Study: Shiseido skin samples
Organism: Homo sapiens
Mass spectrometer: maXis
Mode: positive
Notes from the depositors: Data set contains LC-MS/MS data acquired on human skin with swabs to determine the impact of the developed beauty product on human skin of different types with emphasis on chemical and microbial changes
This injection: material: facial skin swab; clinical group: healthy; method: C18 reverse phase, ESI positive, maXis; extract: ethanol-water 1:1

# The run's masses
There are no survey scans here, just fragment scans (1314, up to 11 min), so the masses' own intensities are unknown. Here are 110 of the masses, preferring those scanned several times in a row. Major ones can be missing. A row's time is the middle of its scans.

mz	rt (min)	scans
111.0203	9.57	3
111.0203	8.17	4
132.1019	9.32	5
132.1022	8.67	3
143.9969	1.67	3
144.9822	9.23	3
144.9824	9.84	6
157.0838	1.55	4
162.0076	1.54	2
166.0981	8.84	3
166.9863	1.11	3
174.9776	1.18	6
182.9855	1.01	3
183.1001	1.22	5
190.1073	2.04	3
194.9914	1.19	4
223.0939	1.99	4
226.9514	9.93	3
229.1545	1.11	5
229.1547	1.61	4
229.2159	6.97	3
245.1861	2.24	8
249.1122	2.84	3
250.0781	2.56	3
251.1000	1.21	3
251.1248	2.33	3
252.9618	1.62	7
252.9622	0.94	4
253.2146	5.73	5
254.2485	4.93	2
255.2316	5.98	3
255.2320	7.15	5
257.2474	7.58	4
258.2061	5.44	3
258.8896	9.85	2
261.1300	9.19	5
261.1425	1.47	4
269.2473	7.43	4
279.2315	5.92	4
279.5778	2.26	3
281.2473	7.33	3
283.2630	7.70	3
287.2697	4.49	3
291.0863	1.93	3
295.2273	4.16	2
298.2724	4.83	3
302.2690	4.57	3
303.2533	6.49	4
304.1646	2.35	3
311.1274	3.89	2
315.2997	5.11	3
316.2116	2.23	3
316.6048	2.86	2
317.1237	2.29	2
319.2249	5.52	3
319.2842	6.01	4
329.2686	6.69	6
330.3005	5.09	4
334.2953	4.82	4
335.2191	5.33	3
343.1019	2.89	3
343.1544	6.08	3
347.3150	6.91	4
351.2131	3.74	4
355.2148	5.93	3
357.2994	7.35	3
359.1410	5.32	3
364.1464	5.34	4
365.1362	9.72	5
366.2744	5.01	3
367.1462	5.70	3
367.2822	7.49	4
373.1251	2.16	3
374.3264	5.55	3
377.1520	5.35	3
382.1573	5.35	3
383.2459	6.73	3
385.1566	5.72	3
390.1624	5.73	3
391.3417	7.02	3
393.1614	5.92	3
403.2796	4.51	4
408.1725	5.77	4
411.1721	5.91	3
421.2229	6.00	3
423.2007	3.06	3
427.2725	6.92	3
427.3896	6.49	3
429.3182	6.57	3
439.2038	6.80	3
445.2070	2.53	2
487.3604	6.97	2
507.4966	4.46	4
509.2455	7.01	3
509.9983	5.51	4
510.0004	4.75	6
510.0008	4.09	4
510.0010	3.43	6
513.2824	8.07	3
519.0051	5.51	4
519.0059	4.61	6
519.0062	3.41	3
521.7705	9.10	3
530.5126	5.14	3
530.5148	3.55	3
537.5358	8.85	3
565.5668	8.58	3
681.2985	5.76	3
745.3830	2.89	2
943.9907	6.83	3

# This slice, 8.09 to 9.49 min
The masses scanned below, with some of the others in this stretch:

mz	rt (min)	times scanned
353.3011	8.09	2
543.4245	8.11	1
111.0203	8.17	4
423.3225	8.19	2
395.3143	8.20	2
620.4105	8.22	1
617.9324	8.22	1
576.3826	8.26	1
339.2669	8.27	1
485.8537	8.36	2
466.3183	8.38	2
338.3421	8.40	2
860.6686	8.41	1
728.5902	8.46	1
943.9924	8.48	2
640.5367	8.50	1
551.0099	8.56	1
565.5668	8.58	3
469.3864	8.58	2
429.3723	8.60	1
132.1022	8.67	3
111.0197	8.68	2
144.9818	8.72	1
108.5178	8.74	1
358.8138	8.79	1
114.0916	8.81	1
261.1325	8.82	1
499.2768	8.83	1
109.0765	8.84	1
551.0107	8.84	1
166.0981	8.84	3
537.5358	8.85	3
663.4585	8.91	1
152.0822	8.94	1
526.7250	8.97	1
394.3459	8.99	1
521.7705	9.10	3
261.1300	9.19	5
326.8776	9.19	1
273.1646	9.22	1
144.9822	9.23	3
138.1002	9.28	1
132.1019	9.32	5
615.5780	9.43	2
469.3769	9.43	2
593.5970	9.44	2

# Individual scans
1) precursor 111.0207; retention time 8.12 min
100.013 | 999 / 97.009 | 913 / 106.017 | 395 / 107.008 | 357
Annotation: Tentative composition C2H8O3P+. A better scan would help confirm this. Some main peaks are unassigned, so the spectrum may be mixed.

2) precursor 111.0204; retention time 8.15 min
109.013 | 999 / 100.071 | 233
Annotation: Tentative composition C2H8O3P+. A better scan would help confirm this.

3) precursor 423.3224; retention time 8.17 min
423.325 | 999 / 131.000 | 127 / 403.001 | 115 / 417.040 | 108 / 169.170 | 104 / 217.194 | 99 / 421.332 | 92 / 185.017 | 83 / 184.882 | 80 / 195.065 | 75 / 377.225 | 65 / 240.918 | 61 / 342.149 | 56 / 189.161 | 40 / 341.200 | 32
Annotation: Tentative composition C27H44NaO2+. Another ion of the same compound would help confirm this.

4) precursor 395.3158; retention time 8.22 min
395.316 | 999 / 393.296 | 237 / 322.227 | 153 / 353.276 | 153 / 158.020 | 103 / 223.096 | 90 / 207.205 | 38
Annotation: Tentative composition C24H43O4+. A better scan would help confirm this.

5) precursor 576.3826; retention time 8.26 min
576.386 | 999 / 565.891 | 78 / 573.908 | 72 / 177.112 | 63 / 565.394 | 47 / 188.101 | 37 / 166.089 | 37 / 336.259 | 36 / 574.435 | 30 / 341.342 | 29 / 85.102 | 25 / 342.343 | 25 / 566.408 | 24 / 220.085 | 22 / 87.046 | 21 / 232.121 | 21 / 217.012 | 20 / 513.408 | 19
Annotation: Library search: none. No confident formula. Fragments with one fitting formula: 87.046 C4H7O2+, 85.102 C6H13+.

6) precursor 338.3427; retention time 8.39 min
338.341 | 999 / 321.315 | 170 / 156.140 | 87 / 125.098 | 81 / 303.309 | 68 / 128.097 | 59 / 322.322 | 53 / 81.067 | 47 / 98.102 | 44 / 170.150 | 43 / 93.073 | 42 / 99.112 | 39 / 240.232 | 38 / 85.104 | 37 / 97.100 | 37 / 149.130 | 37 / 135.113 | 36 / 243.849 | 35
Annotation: Likely formula C22H43NO ([M+H]+, ion C22H44NO+).

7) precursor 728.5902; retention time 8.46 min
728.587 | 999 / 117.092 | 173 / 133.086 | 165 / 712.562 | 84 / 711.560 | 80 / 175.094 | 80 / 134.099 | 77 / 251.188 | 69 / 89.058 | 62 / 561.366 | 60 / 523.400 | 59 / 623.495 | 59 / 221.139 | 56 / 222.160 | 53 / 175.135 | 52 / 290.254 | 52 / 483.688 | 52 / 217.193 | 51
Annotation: Tentative composition C38H82NO11+.
Assigned peaks: 117.092 C6H13O2+ | 175.135 C9H19O3+ | 217.193 C16H25+ | 711.560 C38H79O11+ loss of NH3 | 712.562 C37H78NO11+ loss of CH4 | 728.587 C38H82NO11+ precursor

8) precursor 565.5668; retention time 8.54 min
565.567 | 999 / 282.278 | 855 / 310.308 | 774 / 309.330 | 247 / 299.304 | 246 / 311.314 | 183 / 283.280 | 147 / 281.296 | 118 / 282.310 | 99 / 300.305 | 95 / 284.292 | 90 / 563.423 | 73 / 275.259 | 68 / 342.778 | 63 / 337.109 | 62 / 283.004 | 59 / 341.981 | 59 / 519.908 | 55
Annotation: Likely N-[2-(hexadecanoylamino)ethyl]octadecanamide, CCCCCCCCCCCCCCCCCC(=O)NCCNC(=O)CCCCCCCCCCCCCCC or a close isomer (C36H72N2O2, [M+H]+). Class: Fatty Acyls. A better scan would help confirm this.
Assigned peaks: 281.296 C18H37N2+ | 282.278 C18H36NO+ | 284.292 C18H38NO+ | 299.304 C18H39N2O+ | 309.330 C20H41N2+ | 310.308 C20H40NO+ | 565.567 C36H73N2O2+ precursor

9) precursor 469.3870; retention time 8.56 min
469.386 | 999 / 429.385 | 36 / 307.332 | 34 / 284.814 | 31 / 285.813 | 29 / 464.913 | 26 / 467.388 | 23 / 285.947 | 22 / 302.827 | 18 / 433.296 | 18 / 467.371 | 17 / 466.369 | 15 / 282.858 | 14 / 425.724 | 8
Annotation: The ion is C26H54NaO5+. Another ion of the same compound would help confirm this.

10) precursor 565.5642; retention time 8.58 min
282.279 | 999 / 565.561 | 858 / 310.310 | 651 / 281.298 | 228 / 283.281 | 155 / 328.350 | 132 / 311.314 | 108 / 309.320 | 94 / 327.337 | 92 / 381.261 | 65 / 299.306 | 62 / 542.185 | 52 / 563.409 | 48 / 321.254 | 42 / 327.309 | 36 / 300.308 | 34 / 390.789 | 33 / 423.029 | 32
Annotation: Likely N-[2-(hexadecanoylamino)ethyl]octadecanamide, CCCCCCCCCCCCCCCCCC(=O)NCCNC(=O)CCCCCCCCCCCCCCC or a close isomer (C36H72N2O2, [M+H]+). Class: Fatty Acyls. A better scan would help confirm this.
Assigned peaks: 281.298 C18H37N2+ | 282.279 C18H36NO+ | 299.306 C18H39N2O+ | 310.310 C20H40NO+ | 327.337 C20H43N2O+ | 565.561 C36H73N2O2+ precursor

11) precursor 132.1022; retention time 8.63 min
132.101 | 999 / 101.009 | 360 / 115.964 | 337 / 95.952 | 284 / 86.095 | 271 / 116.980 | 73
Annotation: Likely formula C6H13NO2 ([M+H]+, ion C6H14NO2+).

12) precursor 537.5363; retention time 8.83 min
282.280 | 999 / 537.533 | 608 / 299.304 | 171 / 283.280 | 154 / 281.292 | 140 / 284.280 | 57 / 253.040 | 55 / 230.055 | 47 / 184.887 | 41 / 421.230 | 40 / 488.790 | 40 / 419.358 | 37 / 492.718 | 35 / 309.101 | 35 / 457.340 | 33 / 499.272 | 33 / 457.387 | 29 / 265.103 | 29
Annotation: [M+H]+ of C34H68N2O2; a weak lead is N-[2-(hexadecanoylamino)ethyl]hexadecanamide, CCCCCCCCCCCCCCCC(=O)NCCNC(=O)CCCCCCCCCCCCCCC or something close to it. Class: Fatty Acyls.
Assigned peaks: 281.292 C18H37N2+ | 282.280 C18H36NO+ | 299.304 C18H39N2O+ | 537.533 C34H69N2O2+ precursor

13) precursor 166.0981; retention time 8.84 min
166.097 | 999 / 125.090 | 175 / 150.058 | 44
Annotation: Tentative composition C8H12N3O+. A better scan would help confirm this.

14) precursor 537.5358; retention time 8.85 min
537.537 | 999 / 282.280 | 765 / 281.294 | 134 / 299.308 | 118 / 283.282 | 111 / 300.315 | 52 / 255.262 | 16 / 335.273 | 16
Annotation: [M+H]+ of C34H68N2O2; a weak lead is N-[2-(hexadecanoylamino)ethyl]hexadecanamide, CCCCCCCCCCCCCCCC(=O)NCCNC(=O)CCCCCCCCCCCCCCC or something close to it. Class: Fatty Acyls.
Assigned peaks: 281.294 C18H37N2+ | 282.280 C18H36NO+ | 299.308 C18H39N2O+ | 537.537 C34H69N2O2+ precursor

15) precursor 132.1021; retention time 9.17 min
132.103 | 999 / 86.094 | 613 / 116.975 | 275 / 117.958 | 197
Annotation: The ion is C6H14NO2+.

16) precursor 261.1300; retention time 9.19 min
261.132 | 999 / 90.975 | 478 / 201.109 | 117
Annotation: The ion is C10H22NaO6+. Another ion of the same compound would help confirm this.

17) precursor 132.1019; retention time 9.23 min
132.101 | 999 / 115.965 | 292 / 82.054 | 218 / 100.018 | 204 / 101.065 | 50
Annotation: The ion is C6H14NO2+.

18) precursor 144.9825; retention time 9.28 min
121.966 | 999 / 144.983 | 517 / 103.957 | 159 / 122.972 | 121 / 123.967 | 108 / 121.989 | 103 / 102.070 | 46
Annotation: The ion is C5H2N2NaS+. A better scan would help confirm this. Some main peaks are unassigned, so the spectrum may be mixed.

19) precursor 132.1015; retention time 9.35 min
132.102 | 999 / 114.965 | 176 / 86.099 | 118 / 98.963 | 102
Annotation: Tentative composition C6H14NO2+.

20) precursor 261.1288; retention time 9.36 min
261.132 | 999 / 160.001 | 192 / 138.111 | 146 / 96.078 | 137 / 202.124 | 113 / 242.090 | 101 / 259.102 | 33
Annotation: Tentative composition C10H22NaO6+. Another ion of the same compound would help confirm this.

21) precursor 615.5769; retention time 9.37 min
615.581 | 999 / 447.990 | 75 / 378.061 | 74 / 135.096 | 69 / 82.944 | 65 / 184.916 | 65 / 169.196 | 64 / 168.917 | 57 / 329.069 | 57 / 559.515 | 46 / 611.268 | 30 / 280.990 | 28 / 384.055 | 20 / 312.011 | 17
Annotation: Tentative composition C38H76N2NaO2+. Another ion of the same compound would help confirm this.

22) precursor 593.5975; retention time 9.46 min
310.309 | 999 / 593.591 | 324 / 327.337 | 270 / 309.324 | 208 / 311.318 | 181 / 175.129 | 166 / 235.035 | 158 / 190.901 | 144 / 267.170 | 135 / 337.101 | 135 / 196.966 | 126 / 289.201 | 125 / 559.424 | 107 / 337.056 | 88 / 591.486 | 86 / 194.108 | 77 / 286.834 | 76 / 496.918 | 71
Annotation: [M+H]+ of C38H76N2O2; a weak lead is CCCCCCCCCCCCCCCCCC(=O)NCCNC(=O)CCCCCCCCCCCCCCCCC or something close to it.
Assigned peaks: 309.324 C20H41N2+ | 310.309 C20H40NO+ | 327.337 C20H43N2O+

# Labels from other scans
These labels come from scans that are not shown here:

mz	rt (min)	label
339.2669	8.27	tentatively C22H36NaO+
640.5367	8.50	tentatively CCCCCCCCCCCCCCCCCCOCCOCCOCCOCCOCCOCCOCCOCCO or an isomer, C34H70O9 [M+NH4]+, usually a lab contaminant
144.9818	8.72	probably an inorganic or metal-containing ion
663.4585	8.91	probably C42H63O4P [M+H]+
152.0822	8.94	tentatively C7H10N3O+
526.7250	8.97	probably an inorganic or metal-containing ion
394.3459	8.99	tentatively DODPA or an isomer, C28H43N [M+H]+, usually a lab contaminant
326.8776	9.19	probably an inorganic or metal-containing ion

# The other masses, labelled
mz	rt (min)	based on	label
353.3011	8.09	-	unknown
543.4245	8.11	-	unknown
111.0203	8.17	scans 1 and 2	tentatively C2H8O3P+ (the spectrum may be mixed)
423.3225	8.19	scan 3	tentatively C27H44NaO2+
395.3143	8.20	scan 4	tentatively C24H43O4+
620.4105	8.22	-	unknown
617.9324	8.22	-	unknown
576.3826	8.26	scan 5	unknown
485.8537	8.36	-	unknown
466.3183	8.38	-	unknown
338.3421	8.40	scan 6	probably C22H43NO [M+H]+
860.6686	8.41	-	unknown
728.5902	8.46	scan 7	tentatively C38H82NO11+
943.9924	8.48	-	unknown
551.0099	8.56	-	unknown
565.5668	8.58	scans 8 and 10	likely N-[2-(hexadecanoylamino)ethyl]octadecanamide or an isomer, C36H72N2O2 [M+H]+, usually a lab contaminant
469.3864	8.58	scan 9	probably C26H54NaO5+
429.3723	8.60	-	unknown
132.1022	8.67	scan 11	probably C6H13NO2 [M+H]+
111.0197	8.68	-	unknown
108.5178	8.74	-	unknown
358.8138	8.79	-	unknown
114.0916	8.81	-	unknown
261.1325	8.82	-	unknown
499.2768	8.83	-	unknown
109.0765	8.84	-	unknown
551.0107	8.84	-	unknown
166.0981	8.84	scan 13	tentatively C8H12N3O+
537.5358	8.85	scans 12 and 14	tentatively N-[2-(hexadecanoylamino)ethyl]hexadecanamide or an isomer, C34H68N2O2 [M+H]+, usually a lab contaminant
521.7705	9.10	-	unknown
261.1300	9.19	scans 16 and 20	probably C10H22NaO6+
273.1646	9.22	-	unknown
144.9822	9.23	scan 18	probably C5H2N2NaS+ (the spectrum may be mixed)
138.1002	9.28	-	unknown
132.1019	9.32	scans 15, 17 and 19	probably C6H14NO2+
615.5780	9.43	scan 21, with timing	probably [M+Na]+ of the molecule that gives 593.5970 (C38H76N2O2), usually a lab contaminant
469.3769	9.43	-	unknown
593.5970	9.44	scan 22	tentatively CCCCCCCCCCCCCCCCCC(=O)NCCNC(=O)CCCCCCCCCCCCCCCCC or an isomer, C38H76N2O2 [M+H]+, usually a lab contaminant

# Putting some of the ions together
- At 9.44 min, 2 masses probably come from one molecule, tentatively CCCCCCCCCCCCCCCCCC(=O)NCCNC(=O)CCCCCCCCCCCCCCCCC or an isomer (C38H76N2O2), usually a lab contaminant: 593.5970 [M+H]+ and 615.5780 [M+Na]+.